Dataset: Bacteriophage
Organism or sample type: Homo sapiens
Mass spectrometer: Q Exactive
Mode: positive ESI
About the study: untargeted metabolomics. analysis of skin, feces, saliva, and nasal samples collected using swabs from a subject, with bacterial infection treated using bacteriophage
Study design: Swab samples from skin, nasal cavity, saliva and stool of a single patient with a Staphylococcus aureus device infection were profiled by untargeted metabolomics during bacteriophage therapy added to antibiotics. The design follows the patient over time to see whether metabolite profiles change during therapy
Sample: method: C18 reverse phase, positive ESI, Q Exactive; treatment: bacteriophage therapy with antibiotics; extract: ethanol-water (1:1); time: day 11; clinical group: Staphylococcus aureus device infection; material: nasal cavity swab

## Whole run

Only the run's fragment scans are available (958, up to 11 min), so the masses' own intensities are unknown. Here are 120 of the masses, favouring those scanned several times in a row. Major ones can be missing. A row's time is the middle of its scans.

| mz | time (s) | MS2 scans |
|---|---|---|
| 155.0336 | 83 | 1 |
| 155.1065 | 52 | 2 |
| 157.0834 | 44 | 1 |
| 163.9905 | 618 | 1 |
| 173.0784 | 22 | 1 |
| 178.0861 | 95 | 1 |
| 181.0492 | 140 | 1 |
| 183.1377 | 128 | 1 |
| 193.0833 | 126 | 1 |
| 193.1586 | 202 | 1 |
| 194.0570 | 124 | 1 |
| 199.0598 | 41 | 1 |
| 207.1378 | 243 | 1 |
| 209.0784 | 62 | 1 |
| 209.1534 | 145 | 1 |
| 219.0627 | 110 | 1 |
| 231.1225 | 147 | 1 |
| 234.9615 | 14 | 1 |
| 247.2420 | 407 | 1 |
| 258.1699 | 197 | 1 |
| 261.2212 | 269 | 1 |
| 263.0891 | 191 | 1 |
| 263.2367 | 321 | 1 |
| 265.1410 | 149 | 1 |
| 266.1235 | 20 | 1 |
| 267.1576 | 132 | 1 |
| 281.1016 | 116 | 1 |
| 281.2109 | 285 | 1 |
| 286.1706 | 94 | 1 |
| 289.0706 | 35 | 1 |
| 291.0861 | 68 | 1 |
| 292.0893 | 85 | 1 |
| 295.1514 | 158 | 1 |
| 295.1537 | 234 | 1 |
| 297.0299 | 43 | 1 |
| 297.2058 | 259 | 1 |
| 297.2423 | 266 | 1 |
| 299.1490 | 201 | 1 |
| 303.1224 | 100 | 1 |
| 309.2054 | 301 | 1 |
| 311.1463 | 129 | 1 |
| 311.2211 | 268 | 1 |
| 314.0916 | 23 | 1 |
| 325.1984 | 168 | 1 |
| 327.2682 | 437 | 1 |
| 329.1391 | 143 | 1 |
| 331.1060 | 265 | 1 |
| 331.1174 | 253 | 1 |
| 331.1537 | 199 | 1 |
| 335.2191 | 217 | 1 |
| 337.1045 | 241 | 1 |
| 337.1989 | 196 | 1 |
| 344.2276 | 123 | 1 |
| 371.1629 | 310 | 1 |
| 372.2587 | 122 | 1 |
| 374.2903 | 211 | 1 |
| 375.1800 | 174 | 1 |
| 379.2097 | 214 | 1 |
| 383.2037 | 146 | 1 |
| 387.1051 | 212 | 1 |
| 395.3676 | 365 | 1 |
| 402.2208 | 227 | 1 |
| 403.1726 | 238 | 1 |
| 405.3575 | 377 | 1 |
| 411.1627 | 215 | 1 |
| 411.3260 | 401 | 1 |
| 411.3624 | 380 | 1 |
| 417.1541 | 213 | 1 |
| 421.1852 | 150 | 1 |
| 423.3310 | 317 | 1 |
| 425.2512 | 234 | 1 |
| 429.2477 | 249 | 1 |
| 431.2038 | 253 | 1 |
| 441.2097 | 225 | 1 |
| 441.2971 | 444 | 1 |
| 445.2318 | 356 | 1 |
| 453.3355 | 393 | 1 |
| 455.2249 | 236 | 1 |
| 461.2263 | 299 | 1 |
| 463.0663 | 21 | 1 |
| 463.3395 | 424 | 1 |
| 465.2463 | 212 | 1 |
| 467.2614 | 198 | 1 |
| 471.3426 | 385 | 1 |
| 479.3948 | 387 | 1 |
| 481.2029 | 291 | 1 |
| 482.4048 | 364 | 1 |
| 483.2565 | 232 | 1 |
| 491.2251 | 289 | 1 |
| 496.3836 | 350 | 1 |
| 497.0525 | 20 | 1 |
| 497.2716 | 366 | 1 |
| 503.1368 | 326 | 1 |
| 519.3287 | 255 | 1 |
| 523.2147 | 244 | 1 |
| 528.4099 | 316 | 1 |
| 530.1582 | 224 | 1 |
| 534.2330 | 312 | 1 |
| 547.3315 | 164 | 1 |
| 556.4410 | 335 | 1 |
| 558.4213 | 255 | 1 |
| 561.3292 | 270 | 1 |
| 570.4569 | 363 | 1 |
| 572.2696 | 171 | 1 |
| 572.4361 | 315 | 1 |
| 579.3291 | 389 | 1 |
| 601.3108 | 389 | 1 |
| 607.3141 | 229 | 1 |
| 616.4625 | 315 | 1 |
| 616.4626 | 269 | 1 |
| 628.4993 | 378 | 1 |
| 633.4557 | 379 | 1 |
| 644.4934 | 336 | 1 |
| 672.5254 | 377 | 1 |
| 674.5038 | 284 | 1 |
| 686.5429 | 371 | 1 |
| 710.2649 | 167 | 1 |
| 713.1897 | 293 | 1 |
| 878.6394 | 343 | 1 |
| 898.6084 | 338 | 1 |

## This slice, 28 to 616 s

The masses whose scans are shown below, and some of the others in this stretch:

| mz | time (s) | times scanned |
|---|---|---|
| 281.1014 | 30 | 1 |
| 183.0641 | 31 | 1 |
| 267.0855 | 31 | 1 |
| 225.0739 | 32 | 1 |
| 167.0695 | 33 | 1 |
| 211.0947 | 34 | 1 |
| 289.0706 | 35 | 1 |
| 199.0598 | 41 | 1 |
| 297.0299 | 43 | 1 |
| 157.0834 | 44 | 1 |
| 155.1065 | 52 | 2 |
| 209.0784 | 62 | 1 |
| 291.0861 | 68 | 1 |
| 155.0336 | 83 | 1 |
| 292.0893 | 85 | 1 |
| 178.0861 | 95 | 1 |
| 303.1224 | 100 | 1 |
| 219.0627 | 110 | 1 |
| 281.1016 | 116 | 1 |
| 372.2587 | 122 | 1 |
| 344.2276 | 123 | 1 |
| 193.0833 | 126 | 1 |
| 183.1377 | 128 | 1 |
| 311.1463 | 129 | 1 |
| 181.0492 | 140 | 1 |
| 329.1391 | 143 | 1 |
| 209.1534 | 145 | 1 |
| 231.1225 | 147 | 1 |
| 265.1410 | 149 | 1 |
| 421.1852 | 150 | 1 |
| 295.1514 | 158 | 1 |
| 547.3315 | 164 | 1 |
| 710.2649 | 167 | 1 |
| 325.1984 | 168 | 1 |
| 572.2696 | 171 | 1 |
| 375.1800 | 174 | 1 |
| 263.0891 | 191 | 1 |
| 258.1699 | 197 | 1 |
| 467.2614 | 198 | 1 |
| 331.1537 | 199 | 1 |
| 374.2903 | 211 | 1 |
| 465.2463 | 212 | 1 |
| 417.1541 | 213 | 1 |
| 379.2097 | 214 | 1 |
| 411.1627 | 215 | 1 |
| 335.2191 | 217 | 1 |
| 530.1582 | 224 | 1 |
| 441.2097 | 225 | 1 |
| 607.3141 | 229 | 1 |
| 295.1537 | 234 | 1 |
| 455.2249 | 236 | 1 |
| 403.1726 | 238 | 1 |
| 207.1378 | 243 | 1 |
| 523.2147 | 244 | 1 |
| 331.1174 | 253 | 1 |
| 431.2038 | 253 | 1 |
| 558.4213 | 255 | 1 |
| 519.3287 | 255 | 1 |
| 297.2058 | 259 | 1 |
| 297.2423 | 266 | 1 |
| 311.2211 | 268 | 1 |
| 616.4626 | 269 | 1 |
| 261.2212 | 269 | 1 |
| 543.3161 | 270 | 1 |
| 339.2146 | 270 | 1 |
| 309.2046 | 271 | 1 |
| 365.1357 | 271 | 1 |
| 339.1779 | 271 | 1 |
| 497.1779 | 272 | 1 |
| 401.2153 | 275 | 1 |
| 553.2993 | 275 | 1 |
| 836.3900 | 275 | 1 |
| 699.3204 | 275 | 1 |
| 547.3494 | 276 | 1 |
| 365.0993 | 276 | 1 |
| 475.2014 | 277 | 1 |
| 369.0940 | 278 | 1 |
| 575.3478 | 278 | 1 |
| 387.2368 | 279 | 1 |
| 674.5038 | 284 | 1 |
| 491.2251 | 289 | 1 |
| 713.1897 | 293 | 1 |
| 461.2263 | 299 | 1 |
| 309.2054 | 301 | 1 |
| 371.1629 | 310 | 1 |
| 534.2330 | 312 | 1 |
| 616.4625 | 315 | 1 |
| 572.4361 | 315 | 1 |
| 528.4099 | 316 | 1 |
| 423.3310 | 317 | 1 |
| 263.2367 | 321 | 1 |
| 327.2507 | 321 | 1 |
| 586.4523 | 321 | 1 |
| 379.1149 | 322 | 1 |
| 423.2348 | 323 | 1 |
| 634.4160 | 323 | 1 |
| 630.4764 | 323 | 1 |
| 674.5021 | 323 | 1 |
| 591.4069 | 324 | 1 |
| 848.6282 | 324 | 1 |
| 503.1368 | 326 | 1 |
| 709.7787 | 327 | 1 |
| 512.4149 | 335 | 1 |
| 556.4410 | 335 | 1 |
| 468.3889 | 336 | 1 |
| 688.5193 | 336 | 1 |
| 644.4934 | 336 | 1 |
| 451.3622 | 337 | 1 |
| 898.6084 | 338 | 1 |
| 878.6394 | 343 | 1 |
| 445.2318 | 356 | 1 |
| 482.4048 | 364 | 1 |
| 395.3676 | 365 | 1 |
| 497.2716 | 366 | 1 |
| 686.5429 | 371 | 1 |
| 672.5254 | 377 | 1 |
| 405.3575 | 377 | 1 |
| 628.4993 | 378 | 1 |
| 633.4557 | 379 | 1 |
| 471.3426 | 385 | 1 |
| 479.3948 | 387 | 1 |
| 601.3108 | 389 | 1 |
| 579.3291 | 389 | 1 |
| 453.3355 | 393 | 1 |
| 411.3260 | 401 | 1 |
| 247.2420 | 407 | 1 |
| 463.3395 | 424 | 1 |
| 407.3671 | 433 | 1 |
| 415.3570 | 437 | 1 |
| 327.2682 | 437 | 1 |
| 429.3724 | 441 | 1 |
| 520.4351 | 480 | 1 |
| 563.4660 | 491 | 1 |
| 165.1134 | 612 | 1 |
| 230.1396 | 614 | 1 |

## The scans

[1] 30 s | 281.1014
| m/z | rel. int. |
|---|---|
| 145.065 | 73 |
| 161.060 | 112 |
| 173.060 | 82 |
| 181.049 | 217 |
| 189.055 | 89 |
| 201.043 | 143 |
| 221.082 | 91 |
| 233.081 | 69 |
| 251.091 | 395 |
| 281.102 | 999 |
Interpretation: Best ion formula, uncertain: C14H17O6+. This ion alone may not settle the call.
Peak assignments: 281.102 C14H17O6+ (precursor); 251.091 C13H15O5+; 233.081 C13H13O4+; 221.082 C12H13O4+; 189.055 C11H9O3+; 181.049 C9H9O4+; 173.060 C11H9O2+; 161.060 C10H9O2+; 145.065 C10H9O+

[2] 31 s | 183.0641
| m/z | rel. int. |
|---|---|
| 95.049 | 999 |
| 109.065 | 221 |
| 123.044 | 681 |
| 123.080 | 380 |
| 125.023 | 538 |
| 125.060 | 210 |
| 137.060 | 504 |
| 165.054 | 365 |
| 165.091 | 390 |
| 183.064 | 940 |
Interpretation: Ion C9H11O4+, likely [M+H]+ of C9H10O4; structure open.
Peak assignments: 183.064 C9H11O4+ (precursor); 165.054 C9H9O3+; 137.060 C8H9O2+; 125.060 C7H9O2+; 125.023 C6H5O3+; 123.044 C7H7O2+; 109.065 C7H9O+; 95.049 C6H7O+

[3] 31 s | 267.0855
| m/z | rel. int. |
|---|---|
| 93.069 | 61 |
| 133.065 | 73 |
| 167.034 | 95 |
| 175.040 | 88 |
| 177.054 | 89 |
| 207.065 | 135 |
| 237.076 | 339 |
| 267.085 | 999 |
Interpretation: Reads as calcium adduct ion (CaC7H19N2O6+).

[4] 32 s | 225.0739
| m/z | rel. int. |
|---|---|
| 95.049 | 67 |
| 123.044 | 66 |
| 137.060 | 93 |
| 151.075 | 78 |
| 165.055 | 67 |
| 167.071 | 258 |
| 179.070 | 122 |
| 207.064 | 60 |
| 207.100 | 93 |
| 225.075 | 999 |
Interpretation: Best ion formula, uncertain: C9H14NaO5+. This ion alone may not settle the call.
Peak assignments: 225.075 C9H14NaO5+ (precursor); 207.064 C9H12NaO4+; 167.071 C9H11O3+; 165.055 C9H9O3+; 151.075 C9H11O2+; 137.060 C8H9O2+; 123.044 C7H7O2+; 95.049 C6H7O+

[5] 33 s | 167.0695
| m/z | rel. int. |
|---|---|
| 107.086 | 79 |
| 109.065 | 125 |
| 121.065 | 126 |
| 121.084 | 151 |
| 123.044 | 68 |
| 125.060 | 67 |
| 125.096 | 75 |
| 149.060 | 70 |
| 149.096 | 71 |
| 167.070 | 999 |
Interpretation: Neutral losses: H2O to 149.060, C2H2O to 125.060, CH2O2 to 121.065. By mass alone: 125.060 C7H9O2+, 123.044 C7H7O2+, 121.065 C8H9O+, 109.065 C7H9O+, 107.086 C8H11+. Formula: undetermined. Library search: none.

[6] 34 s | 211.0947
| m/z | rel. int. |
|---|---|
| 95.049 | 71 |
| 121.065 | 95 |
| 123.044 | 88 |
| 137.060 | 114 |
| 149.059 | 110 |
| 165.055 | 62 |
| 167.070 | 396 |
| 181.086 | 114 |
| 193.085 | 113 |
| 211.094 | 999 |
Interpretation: Neutral losses: H2O to 193.085. By mass alone: 167.070 C9H11O3+, 137.060 C8H9O2+, 123.044 C7H7O2+, 121.065 C8H9O+, 95.049 C6H7O+. Formula: undetermined. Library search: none.

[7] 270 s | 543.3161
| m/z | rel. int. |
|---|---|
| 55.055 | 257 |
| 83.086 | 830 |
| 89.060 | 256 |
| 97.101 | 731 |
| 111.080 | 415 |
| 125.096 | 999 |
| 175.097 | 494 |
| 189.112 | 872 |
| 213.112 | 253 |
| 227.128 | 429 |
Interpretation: Best ion formula, uncertain: C28H47O10+. A better scan would help confirm this.
Peak assignments: 227.128 C12H19O4+; 213.112 C11H17O4+; 189.112 C9H17O4+; 175.097 C8H15O4+; 125.096 C8H13O+; 111.080 C7H11O+; 97.101 C7H13+; 89.060 C4H9O2+; 83.086 C6H11+; 55.055 C4H7+

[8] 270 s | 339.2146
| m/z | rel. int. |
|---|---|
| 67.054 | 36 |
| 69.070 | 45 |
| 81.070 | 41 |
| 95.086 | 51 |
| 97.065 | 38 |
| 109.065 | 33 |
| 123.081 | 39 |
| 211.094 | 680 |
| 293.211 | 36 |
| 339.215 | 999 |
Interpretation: By mass alone: 123.081 C8H11O+, 97.065 C6H9O+, 95.086 C7H11+, 81.070 C6H9+, 69.070 C5H9+, 67.054 C5H7+. Formula: undetermined. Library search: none.

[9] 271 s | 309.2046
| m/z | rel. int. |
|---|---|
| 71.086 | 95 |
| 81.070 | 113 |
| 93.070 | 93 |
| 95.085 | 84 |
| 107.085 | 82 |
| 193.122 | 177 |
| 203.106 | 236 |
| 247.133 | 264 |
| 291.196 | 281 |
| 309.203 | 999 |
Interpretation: By mass alone: 107.085 C8H11+, 95.085 C7H11+, 93.070 C7H9+, 81.070 C6H9+, 71.086 C5H11+. Formula: undetermined. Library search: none. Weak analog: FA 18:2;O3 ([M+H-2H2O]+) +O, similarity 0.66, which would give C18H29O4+.

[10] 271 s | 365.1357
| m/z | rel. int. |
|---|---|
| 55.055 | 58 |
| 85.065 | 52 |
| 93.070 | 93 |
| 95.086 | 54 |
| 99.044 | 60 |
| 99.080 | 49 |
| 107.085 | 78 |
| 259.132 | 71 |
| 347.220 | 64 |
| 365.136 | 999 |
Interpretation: Best ion formula, uncertain: C20H22NaO5+. A better scan would help confirm this.
Peak assignments: 365.136 C20H22NaO5+ (precursor); 107.085 C8H11+; 99.080 C6H11O+; 99.044 C5H7O2+; 95.086 C7H11+; 93.070 C7H9+; 85.065 C5H9O+; 55.055 C4H7+

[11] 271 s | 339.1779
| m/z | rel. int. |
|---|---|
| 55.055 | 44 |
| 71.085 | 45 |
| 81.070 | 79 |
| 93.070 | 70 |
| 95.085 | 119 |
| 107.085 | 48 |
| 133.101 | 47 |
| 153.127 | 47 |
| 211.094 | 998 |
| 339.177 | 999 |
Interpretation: Best ion formula, uncertain: C16H28NaO6+.
Peak assignments: 339.177 C16H28NaO6+ (precursor); 211.094 C9H16NaO4+; 153.127 C10H17O+; 133.101 C10H13+; 107.085 C8H11+; 95.085 C7H11+; 93.070 C7H9+; 81.070 C6H9+; 71.085 C5H11+; 55.055 C4H7+

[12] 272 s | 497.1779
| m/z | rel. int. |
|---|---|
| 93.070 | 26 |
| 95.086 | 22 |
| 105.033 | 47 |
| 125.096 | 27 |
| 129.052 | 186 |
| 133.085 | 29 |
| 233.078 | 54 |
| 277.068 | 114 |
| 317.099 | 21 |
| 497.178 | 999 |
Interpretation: Ion C25H30NaO9+, likely [M+Na]+ of C25H30O9; structure open.
Peak assignments: 497.178 C25H30NaO9+ (precursor); 317.099 C15H18NaO6+; 277.068 C12H14NaO6+; 233.078 C11H14NaO4+; 133.085 C6H13O3+; 129.052 C4H10NaO3+; 125.096 C8H13O+; 105.033 C7H5O+; 95.086 C7H11+; 93.070 C7H9+

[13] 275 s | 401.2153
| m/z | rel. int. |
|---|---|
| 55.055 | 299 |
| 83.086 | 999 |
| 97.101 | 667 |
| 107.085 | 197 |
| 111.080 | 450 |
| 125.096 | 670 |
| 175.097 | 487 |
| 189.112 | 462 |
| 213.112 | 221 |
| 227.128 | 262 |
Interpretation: By mass alone: 125.096 C8H13O+, 111.080 C7H11O+, 107.085 C8H11+, 97.101 C7H13+, 83.086 C6H11+. Candidate ion formulas, none certain: C19H30N4NaO4+, score 0.14. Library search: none.

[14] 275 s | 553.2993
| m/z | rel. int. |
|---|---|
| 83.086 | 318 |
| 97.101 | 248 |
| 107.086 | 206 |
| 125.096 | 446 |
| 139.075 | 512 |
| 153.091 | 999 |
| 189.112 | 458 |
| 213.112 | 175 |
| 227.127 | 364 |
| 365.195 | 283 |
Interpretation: Candidate ion formulas, none certain: C29H45O10+, score 0.84. Assuming C29H45O10+: fragment formulas: 365.195 C20H29O6+, 227.127 C12H19O4+, 213.112 C11H17O4+, 189.112 C9H17O4+, 153.091 C9H13O2+, 139.075 C8H11O2+, 125.096 C8H13O+, 107.086 C8H11+, 97.101 C7H13+, 83.086 C6H11+. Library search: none.

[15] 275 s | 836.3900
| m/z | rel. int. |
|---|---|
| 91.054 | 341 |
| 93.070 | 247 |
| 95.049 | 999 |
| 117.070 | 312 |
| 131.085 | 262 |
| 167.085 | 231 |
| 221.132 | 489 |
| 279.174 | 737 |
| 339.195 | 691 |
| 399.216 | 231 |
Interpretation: By mass alone: 131.085 C10H11+, 117.070 C9H9+, 95.049 C6H7O+, 93.070 C7H9+, 91.054 C7H7+. Formula: undetermined. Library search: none.

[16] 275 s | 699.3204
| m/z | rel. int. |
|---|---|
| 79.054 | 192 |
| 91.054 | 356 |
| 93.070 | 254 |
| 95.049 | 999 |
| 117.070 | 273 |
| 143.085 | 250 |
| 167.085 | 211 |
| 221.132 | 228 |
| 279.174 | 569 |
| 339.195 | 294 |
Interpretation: Best ion formula, uncertain: C34H51O15+.
Peak assignments: 339.195 C22H27O3+; 279.174 C20H23O+; 221.132 C17H17+; 167.085 C13H11+; 143.085 C11H11+; 117.070 C9H9+; 95.049 C6H7O+; 93.070 C7H9+; 91.054 C7H7+; 79.054 C6H7+

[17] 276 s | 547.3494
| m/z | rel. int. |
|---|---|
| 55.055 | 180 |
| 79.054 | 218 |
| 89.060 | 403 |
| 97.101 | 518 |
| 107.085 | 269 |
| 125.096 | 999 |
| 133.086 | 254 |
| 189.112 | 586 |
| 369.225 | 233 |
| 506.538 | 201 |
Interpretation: Best ion formula, uncertain: C28H51O10+.
Peak assignments: 189.112 C9H17O4+; 133.086 C6H13O3+; 125.096 C8H13O+; 107.085 C8H11+; 97.101 C7H13+; 89.060 C4H9O2+; 79.054 C6H7+; 55.055 C4H7+

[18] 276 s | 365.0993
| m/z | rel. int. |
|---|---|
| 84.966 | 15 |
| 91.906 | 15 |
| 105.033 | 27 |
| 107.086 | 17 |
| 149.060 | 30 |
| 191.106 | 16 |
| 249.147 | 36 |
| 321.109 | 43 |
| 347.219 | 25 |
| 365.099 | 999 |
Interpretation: Best ion formula, uncertain: C19H18NaO6+.
Peak assignments: 365.099 C19H18NaO6+ (precursor); 321.109 C18H18NaO4+; 191.106 C12H15O2+; 149.060 C9H9O2+; 107.086 C8H11+; 105.033 C7H5O+

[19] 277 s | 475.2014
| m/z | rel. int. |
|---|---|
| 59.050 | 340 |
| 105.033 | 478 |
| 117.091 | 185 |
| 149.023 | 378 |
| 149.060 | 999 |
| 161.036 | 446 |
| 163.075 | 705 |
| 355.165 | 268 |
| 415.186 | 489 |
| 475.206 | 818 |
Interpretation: By mass alone: 117.091 C6H13O2+, 59.050 C3H7O+. Formula: undetermined. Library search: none.

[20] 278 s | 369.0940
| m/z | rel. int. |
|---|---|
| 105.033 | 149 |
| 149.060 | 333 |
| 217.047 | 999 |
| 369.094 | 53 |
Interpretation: Candidate ion formulas, none certain: C18H18NaO7+, score 0.72. Top candidate: [M+Na]+ of C18H18O7. Assuming C18H18NaO7+: assigned product ions: 217.047 C10H10NaO4+, 149.060 C9H9O2+, 105.033 C7H5O+. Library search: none.

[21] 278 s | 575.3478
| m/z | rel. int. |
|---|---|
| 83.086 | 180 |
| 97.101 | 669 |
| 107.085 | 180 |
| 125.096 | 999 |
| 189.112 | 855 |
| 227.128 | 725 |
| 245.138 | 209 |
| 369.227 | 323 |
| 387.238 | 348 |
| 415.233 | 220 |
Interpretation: By mass alone: 125.096 C8H13O+, 107.085 C8H11+, 97.101 C7H13+, 83.086 C6H11+. Formula: undetermined. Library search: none.

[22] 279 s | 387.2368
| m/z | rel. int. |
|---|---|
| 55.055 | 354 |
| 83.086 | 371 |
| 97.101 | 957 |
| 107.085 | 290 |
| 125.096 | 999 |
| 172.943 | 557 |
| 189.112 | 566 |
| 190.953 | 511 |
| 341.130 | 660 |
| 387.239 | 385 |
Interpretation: Composition C20H35O7+; not identified further. A better scan would help confirm this.
Peak assignments: 387.239 C20H35O7+ (precursor); 189.112 C9H17O4+; 125.096 C8H13O+; 107.085 C8H11+; 97.101 C7H13+; 83.086 C6H11+; 55.055 C4H7+

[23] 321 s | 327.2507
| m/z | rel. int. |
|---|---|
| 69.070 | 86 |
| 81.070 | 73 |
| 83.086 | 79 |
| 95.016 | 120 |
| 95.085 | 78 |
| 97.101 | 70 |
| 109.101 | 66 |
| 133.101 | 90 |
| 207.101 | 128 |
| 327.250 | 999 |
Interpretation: By mass alone: 109.101 C8H13+, 97.101 C7H13+, 95.085 C7H11+, 83.086 C6H11+, 81.070 C6H9+, 69.070 C5H9+. Formula: undetermined. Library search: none.

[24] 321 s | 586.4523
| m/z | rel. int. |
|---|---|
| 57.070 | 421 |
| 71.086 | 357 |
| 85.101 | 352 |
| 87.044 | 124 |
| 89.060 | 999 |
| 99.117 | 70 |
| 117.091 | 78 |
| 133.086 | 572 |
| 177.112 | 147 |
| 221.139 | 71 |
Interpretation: [M+NH4]+ of C29H60O10; a weak lead is CCCCCCCCCCCOCCOCCOCCOCCOCCOCCOCCOCCOCCO or something close to it. Likely class: Organooxygen compounds.
Peak assignments: 221.139 C10H21O5+; 177.112 C8H17O4+; 133.086 C6H13O3+; 117.091 C6H13O2+; 99.117 C7H15+; 89.060 C4H9O2+; 87.044 C4H7O2+; 85.101 C6H13+; 71.086 C5H11+; 57.070 C4H9+

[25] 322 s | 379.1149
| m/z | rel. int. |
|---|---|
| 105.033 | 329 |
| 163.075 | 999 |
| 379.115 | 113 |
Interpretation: Best ion formula, uncertain: C20H20NaO6+. Likely class: Benzene and substituted derivatives.
Peak assignments: 379.115 C20H20NaO6+ (precursor); 163.075 C10H11O2+; 105.033 C7H5O+

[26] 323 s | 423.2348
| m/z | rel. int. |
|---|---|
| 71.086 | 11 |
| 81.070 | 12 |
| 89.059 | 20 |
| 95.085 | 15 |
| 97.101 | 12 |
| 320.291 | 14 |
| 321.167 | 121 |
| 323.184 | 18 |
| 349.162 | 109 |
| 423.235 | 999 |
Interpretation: Ion C21H36NaO7+, likely [M+Na]+ of C21H36O7; structure open.
Peak assignments: 423.235 C21H36NaO7+ (precursor); 349.162 C17H26NaO6+; 323.184 C18H27O5+; 321.167 C16H26NaO5+; 97.101 C7H13+; 95.085 C7H11+; 89.059 C4H9O2+; 81.070 C6H9+; 71.086 C5H11+

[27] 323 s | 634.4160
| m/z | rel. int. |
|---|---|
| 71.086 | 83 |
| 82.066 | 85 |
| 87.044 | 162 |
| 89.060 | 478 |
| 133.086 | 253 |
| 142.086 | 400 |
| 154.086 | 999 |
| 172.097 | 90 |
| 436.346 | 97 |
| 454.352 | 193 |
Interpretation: Neutral losses: C6H12O6 to 454.352. Candidate ion formulas, none certain: C32H60NO11+, score 0.62. Assuming C32H60NO11+: fragments: 454.352 C26H48NO5+, 172.097 C8H14NO3+, 154.086 C8H12NO2+, 133.086 C6H13O3+, 89.060 C4H9O2+, 87.044 C4H7O2+, 71.086 C5H11+. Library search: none.

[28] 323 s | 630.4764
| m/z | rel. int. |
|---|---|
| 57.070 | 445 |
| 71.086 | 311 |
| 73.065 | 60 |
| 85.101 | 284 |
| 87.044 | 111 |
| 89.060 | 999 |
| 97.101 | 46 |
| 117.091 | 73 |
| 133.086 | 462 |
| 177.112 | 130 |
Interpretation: [M+NH4]+ of C31H64O11; a weak lead is CCCCCCCCCCCOCCOCCOCCOCCOCCOCCOCCOCCOCCOCCO or something close to it. Likely class: Organooxygen compounds.
Peak assignments: 177.112 C8H17O4+; 133.086 C6H13O3+; 117.091 C6H13O2+; 97.101 C7H13+; 89.060 C4H9O2+; 87.044 C4H7O2+; 85.101 C6H13+; 73.065 C4H9O+; 71.086 C5H11+; 57.070 C4H9+

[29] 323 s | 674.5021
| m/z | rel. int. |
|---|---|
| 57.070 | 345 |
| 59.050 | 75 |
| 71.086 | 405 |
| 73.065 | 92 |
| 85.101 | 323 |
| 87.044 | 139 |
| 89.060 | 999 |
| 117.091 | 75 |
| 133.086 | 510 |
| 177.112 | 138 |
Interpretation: [M+NH4]+ of C33H68O12; a weak lead is CCCCCCCCCCCOCCOCCOCCOCCOCCOCCOCCOCCOCCOCCOCCO or something close to it. Likely class: Organooxygen compounds.
Peak assignments: 177.112 C8H17O4+; 133.086 C6H13O3+; 117.091 C6H13O2+; 89.060 C4H9O2+; 87.044 C4H7O2+; 85.101 C6H13+; 73.065 C4H9O+; 71.086 C5H11+; 59.050 C3H7O+; 57.070 C4H9+

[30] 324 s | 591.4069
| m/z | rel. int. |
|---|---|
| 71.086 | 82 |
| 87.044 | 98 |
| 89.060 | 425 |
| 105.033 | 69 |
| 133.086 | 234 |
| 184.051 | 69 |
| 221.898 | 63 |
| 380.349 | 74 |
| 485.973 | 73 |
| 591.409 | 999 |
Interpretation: Comes out with scan 24, and together they fit one molecule, C29H60O10, as [M+NH4]+ there and [M+Na]+ here. [M+Na]+ of C29H60O10; a weak lead is CCCCCCCCCCCOCCOCCOCCOCCOCCOCCOCCOCCOCCO or something close to it. Likely class: Organooxygen compounds. This ion alone may not settle the call.
Peak assignments: 591.409 C29H60NaO10+ (precursor); 133.086 C6H13O3+; 105.033 C7H5O+; 89.060 C4H9O2+; 87.044 C4H7O2+; 71.086 C5H11+

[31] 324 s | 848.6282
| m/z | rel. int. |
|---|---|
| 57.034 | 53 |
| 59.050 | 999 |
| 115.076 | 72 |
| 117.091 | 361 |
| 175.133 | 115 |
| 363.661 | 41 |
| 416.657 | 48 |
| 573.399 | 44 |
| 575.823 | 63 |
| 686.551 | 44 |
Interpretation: Likely CC(O)COC(C)COC(C)COC(C)COC(C)COC(C)COC(C)COC(C)COC(C)COC(C)COC(C)COC(C)COC(C)COC(C)CO (C42H86O15, [M+NH4]+). Likely class: Organooxygen compounds.
Structure candidates for C42H86O15 [M+NH4]+, most likely first: 0.79 CC(O)COC(C)COC(C)COC(C)COC(C)COC(C)COC(C)COC(C)COC(C)COC(C)COC(C)COC(C)COC(C)COC(C)CO; 0.21 other
Peak assignments: 175.133 C9H19O3+; 117.091 C6H13O2+; 115.076 C6H11O2+; 59.050 C3H7O+; 57.034 C3H5O+

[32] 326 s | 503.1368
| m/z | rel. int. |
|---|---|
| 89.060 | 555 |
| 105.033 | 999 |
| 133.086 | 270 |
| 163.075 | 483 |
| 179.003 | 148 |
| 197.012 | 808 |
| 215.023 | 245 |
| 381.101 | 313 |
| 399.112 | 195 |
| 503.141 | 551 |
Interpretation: By mass alone: 133.086 C6H13O3+, 89.060 C4H9O2+. Candidate ion formulas, none certain: C25H27O9S+, score 0.43. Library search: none.

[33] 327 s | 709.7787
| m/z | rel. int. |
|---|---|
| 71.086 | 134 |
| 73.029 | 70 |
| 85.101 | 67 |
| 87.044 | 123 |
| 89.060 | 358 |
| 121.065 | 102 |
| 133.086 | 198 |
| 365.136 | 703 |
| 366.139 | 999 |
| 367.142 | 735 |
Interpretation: By mass alone: 133.086 C6H13O3+, 121.065 C8H9O+, 89.060 C4H9O2+, 87.044 C4H7O2+, 85.101 C6H13+, 73.029 C3H5O2+, 71.086 C5H11+. Formula: undetermined. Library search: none.

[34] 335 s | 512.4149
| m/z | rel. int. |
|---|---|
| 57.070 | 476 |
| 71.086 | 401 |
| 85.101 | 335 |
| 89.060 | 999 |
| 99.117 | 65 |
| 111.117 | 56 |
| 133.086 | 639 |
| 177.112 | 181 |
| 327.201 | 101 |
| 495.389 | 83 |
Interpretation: [M+NH4]+ of C26H54O8; a weak lead is Dodecylheptaglycol, CCCCCCCCCCCCOCCOCCOCCOCCOCCOCCOCCO or something close to it. Likely class: Organooxygen compounds.
Peak assignments: 495.389 C26H55O8+; 327.201 C14H31O8+; 177.112 C8H17O4+; 133.086 C6H13O3+; 111.117 C8H15+; 99.117 C7H15+; 89.060 C4H9O2+; 85.101 C6H13+; 71.086 C5H11+; 57.070 C4H9+

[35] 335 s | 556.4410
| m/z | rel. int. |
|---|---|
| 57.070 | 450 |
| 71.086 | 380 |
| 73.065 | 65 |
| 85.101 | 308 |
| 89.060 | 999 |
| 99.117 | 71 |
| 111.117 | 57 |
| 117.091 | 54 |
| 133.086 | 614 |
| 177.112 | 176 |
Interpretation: Likely Octaethylene glycol monododecyl ether, CCCCCCCCCCCCOCCOCCOCCOCCOCCOCCOCCOCCO or a close isomer (C28H58O9, [M+NH4]+). Likely class: Organooxygen compounds.
Peak assignments: 177.112 C8H17O4+; 133.086 C6H13O3+; 117.091 C6H13O2+; 111.117 C8H15+; 99.117 C7H15+; 89.060 C4H9O2+; 85.101 C6H13+; 73.065 C4H9O+; 71.086 C5H11+; 57.070 C4H9+

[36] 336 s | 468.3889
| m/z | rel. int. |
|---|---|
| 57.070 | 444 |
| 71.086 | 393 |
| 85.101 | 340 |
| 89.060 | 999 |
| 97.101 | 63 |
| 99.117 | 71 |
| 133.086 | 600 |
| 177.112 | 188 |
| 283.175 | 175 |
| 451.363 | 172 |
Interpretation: [M+NH4]+ of C24H50O7; a weak lead is Hexaethylene glycol monododecyl ether, CCCCCCCCCCCCOCCOCCOCCOCCOCCOCCO or something close to it. Likely class: Organooxygen compounds.
Peak assignments: 451.363 C24H51O7+; 283.175 C12H27O7+; 99.117 C7H15+; 97.101 C7H13+; 85.101 C6H13+; 71.086 C5H11+; 57.070 C4H9+

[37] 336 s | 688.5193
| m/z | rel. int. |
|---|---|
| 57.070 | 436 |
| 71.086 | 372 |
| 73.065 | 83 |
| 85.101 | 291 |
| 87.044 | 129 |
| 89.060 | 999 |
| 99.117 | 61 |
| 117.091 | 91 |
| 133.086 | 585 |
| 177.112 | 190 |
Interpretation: [M+NH4]+ of C34H70O12; a weak lead is CCCCCCCCCCCCOCCOCCOCCOCCOCCOCCOCCOCCOCCOCCOCCO or something close to it. Likely class: Organooxygen compounds.
Peak assignments: 177.112 C8H17O4+; 133.086 C6H13O3+; 117.091 C6H13O2+; 99.117 C7H15+; 89.060 C4H9O2+; 87.044 C4H7O2+; 85.101 C6H13+; 73.065 C4H9O+; 71.086 C5H11+; 57.070 C4H9+

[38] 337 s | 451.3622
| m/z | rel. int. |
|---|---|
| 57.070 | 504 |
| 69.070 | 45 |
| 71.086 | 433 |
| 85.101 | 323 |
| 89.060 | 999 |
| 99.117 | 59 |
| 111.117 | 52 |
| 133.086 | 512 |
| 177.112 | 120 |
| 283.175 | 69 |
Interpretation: Elutes with scan 36, and the two masses fit one molecule, C24H50O7, as [M+NH4]+ there and [M+H]+ here. [M+H]+ of C24H50O7; a weak lead is Hexaethylene glycol monododecyl ether, CCCCCCCCCCCCOCCOCCOCCOCCOCCOCCO or something close to it. Likely class: Organooxygen compounds.
Peak assignments: 283.175 C12H27O7+; 111.117 C8H15+; 99.117 C7H15+; 85.101 C6H13+; 71.086 C5H11+; 69.070 C5H9+; 57.070 C4H9+

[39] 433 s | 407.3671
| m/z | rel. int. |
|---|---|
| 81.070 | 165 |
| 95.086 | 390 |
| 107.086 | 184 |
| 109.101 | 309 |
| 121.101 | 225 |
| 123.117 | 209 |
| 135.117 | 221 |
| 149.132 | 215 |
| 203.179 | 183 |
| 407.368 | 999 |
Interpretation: Composition C30H47+; not identified further.
Peak assignments: 407.368 C30H47+ (precursor); 203.179 C15H23+; 149.132 C11H17+; 135.117 C10H15+; 123.117 C9H15+; 121.101 C9H13+; 109.101 C8H13+; 107.086 C8H11+; 95.086 C7H11+; 81.070 C6H9+

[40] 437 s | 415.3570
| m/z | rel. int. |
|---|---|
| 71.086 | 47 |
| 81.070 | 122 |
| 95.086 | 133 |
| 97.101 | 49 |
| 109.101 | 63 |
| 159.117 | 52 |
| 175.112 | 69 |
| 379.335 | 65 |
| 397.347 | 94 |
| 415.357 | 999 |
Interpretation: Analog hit: cholestan-6-oxo-3,5-diol (LMST01010126) | CC(C)CCCC(C)C1CCC2C3CC(=O)C4(O)CC(O)CCC4(C)C3CCC12C | [M+H-H2O]+ | delta +14.0157 | +CH2. That gives C28H47O2+. Most simply one more CH2 (methylated form or homolog), position undetermined. Treat the relationship as a lead only.
Peak assignments: 415.357 C28H47O2+ (precursor); 397.347 C28H45O+; 379.335 C28H43+; 175.112 C12H15O+; 159.117 C12H15+; 109.101 C8H13+; 97.101 C7H13+; 95.086 C7H11+; 81.070 C6H9+; 71.086 C5H11+

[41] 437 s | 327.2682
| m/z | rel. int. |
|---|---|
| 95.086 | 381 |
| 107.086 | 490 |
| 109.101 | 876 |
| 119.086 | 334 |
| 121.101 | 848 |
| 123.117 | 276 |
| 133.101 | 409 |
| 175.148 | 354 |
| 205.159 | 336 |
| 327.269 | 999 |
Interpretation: Composition C23H35O+; not identified further.
Peak assignments: 327.269 C23H35O+ (precursor); 205.159 C14H21O+; 175.148 C13H19+; 133.101 C10H13+; 123.117 C9H15+; 121.101 C9H13+; 119.086 C9H11+; 109.101 C8H13+; 107.086 C8H11+; 95.086 C7H11+

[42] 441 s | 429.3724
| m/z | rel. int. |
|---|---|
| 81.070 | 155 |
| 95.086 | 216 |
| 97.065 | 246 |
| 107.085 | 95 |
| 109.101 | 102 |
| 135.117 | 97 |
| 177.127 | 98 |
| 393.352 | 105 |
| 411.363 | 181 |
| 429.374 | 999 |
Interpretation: Composition C29H49O2+; not identified further. Likely class: Steroids and steroid derivatives.
Peak assignments: 429.374 C29H49O2+ (precursor); 411.363 C29H47O+; 393.352 C29H45+; 177.127 C12H17O+; 135.117 C10H15+; 109.101 C8H13+; 107.085 C8H11+; 97.065 C6H9O+; 95.086 C7H11+; 81.070 C6H9+

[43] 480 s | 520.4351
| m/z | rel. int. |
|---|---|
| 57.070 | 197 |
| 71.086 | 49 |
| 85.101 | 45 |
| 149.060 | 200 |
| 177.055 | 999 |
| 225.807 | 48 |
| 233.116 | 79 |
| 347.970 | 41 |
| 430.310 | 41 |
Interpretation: Ion C32H58NO4+, likely [M+NH4]+ of C32H54O4; structure open.
Peak assignments: 233.116 C14H17O3+; 177.055 C10H9O3+; 149.060 C9H9O2+; 85.101 C6H13+; 71.086 C5H11+; 57.070 C4H9+

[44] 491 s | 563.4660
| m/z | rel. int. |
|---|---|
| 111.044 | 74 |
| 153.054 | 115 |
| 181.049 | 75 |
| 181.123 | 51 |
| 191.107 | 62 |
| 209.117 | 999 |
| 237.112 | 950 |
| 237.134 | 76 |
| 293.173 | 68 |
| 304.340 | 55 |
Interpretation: Composition C35H63O5+; not identified further.
Peak assignments: 237.112 C13H17O4+; 209.117 C12H17O3+; 191.107 C12H15O2+; 181.123 C11H17O2+; 181.049 C9H9O4+; 153.054 C8H9O3+; 111.044 C6H7O2+

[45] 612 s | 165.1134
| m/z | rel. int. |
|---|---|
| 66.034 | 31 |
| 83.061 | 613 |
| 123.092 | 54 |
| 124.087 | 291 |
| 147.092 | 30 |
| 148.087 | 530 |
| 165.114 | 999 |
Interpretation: Composition C8H13N4+; not identified further.
Peak assignments: 165.114 C8H13N4+ (precursor); 148.087 C8H10N3+; 124.087 C6H10N3+; 123.092 C7H11N2+; 83.061 C4H7N2+; 66.034 C4H4N+

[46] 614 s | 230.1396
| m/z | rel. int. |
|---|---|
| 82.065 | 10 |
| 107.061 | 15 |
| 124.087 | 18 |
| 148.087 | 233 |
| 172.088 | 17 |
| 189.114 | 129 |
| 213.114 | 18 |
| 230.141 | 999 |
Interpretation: Composition C12H16N5+; not identified further. Likely class: Diazines.
Peak assignments: 230.141 C12H16N5+ (precursor); 213.114 C12H13N4+; 189.114 C10H13N4+; 172.088 C10H10N3+; 148.087 C8H10N3+; 124.087 C6H10N3+; 107.061 C6H7N2+; 82.065 C5H8N+

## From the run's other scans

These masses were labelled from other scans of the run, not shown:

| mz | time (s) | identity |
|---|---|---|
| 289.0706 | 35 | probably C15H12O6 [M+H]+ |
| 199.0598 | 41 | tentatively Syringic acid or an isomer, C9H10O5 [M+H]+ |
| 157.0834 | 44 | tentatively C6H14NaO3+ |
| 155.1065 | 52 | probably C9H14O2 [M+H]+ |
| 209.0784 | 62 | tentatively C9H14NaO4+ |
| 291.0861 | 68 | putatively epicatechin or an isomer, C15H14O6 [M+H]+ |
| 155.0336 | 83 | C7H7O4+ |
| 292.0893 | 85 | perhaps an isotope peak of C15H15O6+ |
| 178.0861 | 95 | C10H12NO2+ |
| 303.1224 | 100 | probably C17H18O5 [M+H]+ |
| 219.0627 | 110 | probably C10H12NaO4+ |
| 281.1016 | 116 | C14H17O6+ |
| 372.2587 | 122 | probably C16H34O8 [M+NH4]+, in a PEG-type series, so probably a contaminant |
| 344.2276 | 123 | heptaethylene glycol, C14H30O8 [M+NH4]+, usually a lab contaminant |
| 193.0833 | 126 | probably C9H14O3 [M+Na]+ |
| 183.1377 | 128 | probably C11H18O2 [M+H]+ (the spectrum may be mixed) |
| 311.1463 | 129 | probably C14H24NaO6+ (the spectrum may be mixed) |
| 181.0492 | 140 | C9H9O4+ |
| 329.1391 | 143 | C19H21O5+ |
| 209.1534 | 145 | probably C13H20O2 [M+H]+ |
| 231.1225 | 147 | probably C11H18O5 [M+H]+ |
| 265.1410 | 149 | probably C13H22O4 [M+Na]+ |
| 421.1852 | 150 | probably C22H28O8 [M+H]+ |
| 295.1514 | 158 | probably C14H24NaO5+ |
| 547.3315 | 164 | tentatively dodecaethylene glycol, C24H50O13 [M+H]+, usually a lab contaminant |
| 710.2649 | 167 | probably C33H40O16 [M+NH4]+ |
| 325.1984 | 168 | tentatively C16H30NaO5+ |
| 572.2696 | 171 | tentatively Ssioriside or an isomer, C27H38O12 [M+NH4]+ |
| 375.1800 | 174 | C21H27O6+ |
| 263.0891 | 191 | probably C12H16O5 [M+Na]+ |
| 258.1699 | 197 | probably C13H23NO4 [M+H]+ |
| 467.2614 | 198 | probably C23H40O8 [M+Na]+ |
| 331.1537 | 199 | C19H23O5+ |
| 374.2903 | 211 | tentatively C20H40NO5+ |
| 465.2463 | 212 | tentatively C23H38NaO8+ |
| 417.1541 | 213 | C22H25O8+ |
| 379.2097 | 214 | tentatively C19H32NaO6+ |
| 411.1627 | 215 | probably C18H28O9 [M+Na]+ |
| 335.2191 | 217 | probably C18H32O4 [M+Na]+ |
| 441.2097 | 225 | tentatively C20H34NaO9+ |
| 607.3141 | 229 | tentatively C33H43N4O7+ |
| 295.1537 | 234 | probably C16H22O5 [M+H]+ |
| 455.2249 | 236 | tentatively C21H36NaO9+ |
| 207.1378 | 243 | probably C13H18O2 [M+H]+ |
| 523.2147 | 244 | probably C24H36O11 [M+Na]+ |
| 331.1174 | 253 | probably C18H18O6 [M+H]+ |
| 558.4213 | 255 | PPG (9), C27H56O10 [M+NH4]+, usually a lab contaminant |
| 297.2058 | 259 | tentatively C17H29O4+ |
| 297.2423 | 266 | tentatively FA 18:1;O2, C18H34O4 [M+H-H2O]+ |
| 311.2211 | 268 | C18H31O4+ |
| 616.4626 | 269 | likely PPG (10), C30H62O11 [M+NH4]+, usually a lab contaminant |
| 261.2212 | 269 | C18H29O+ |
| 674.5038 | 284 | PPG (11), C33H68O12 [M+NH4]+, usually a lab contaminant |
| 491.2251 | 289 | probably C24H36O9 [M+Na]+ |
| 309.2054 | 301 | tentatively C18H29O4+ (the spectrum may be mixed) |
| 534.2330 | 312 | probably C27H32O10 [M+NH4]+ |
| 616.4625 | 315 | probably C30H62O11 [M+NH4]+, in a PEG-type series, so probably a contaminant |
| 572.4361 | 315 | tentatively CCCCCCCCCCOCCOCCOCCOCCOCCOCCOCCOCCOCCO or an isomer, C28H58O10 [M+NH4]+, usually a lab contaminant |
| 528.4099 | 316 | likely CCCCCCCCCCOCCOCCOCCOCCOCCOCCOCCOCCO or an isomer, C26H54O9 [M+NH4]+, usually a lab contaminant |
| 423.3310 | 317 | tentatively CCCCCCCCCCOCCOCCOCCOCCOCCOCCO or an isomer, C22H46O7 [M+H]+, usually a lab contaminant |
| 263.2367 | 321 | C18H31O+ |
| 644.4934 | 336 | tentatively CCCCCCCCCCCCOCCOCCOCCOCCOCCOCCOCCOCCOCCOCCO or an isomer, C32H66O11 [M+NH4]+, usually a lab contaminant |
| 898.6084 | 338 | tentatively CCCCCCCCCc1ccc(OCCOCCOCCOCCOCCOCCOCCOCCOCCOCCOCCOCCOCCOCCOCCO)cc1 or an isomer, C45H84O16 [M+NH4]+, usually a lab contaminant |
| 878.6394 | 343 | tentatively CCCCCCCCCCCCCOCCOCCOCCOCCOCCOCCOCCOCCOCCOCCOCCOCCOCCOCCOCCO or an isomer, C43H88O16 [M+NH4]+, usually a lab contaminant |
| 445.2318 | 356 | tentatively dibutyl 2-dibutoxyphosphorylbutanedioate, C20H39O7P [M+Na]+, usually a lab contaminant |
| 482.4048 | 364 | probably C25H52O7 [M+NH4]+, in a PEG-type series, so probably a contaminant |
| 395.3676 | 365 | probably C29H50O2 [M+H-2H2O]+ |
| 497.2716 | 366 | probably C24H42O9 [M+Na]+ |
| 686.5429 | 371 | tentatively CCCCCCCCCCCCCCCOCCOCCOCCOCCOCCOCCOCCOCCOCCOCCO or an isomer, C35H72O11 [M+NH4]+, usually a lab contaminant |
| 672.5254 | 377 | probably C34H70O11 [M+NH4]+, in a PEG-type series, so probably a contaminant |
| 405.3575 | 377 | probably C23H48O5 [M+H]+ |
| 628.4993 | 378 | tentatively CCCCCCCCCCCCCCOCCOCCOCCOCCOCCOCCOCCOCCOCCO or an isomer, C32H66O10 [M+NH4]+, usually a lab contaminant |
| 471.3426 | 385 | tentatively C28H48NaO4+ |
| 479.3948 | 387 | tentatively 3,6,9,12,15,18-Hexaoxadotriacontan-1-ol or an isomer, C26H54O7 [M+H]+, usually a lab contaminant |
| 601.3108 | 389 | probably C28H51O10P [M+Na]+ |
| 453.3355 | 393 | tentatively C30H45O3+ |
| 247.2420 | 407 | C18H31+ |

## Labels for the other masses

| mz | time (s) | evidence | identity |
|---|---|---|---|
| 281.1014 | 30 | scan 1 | tentatively C14H17O6+ |
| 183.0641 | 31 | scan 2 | probably C9H10O4 [M+H]+ |
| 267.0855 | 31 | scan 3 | probably a calcium adduct ion |
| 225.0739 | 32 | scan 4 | tentatively C9H14NaO5+ |
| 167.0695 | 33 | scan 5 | unknown |
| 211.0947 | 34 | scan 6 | unknown |
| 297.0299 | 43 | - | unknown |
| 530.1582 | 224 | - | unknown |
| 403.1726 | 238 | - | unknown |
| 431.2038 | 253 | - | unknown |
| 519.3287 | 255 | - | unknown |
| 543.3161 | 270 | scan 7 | tentatively C28H47O10+ |
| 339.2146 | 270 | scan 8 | unknown |
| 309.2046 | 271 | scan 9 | unknown |
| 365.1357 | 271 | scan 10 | tentatively C20H22NaO5+ |
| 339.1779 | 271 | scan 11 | tentatively C16H28NaO6+ |
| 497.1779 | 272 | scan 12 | probably C25H30O9 [M+Na]+ |
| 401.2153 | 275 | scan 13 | unknown |
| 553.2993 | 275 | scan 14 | unknown |
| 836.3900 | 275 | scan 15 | unknown |
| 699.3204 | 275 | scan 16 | tentatively C34H51O15+ |
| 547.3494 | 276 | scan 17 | tentatively C28H51O10+ |
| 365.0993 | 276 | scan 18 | tentatively C19H18NaO6+ |
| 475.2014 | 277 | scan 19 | unknown |
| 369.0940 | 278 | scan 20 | unknown |
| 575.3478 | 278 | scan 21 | unknown |
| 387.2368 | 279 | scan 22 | probably C20H35O7+ |
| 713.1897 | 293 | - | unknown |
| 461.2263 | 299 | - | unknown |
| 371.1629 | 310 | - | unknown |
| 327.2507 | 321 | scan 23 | unknown |
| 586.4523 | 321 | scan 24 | tentatively CCCCCCCCCCCOCCOCCOCCOCCOCCOCCOCCOCCOCCO or an isomer, C29H60O10 [M+NH4]+, usually a lab contaminant |
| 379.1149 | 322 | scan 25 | tentatively C20H20NaO6+ |
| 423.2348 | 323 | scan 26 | probably C21H36O7 [M+Na]+ |
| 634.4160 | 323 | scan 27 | unknown |
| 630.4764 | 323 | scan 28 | tentatively CCCCCCCCCCCOCCOCCOCCOCCOCCOCCOCCOCCOCCOCCO or an isomer, C31H64O11 [M+NH4]+, usually a lab contaminant |
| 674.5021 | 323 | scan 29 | tentatively CCCCCCCCCCCOCCOCCOCCOCCOCCOCCOCCOCCOCCOCCOCCO or an isomer, C33H68O12 [M+NH4]+, usually a lab contaminant |
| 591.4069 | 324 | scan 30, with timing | probably [M+Na]+ of the molecule that gives 586.4523 (tentatively CCCCCCCCCCCOCCOCCOCCOCCOCCOCCOCCOCCOCCO or an isomer), usually a lab contaminant |
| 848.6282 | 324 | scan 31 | likely CC(O)COC(C)COC(C)COC(C)COC(C)COC(C)COC(C)COC(C)COC(C)COC(C)COC(C)COC(C)COC(C)COC(C)CO, C42H86O15 [M+NH4]+, usually a lab contaminant |
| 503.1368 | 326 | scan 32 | unknown |
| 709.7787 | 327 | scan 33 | unknown |
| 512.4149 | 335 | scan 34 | tentatively Dodecylheptaglycol or an isomer, C26H54O8 [M+NH4]+, usually a lab contaminant |
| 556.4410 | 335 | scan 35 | likely Octaethylene glycol monododecyl ether or an isomer, C28H58O9 [M+NH4]+, usually a lab contaminant |
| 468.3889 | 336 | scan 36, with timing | probably [M+NH4]+ of the molecule that gives 451.3622 (tentatively Hexaethylene glycol monododecyl ether or an isomer), usually a lab contaminant |
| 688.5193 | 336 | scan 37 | tentatively CCCCCCCCCCCCOCCOCCOCCOCCOCCOCCOCCOCCOCCOCCOCCO or an isomer, C34H70O12 [M+NH4]+, usually a lab contaminant |
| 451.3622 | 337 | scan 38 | tentatively Hexaethylene glycol monododecyl ether or an isomer, C24H50O7 [M+H]+, usually a lab contaminant |
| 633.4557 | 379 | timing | probably [M+Na]+ of the molecule that gives 628.4993 (tentatively CCCCCCCCCCCCCCOCCOCCOCCOCCOCCOCCOCCOCCOCCO or an isomer), usually a lab contaminant |
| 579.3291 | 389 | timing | probably [M+H]+ of the molecule that gives 601.3108 (C28H51O10P) |
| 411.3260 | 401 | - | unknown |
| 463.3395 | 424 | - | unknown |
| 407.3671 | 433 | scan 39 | C30H47+ |
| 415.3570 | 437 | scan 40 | C28H47O2+ |
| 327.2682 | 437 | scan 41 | C23H35O+ |
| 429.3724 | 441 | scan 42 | C29H49O2+ |
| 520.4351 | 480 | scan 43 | probably C32H54O4 [M+NH4]+ |
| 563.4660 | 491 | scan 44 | C35H63O5+ |
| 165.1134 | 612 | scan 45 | C8H13N4+ |
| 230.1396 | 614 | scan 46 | C12H16N5+ |

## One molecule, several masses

- At 321 s, 2 masses probably come from one molecule, tentatively CCCCCCCCCCCOCCOCCOCCOCCOCCOCCOCCOCCOCCO or an isomer (C29H60O10), usually a lab contaminant: 586.4523 [M+NH4]+ and 591.4069 [M+Na]+.
- At 337 s, 2 masses probably come from one molecule, tentatively Hexaethylene glycol monododecyl ether or an isomer (C24H50O7), usually a lab contaminant: 451.3622 [M+H]+ and 468.3889 [M+NH4]+.
- At 378 s, 2 masses probably come from one molecule, tentatively CCCCCCCCCCCCCCOCCOCCOCCOCCOCCOCCOCCOCCOCCO or an isomer (C32H66O10), usually a lab contaminant: 628.4993 [M+NH4]+ and 633.4557 [M+Na]+.
- At 389 s, 2 masses probably come from one molecule, C28H51O10P: 601.3108 [M+Na]+ and 579.3291 [M+H]+.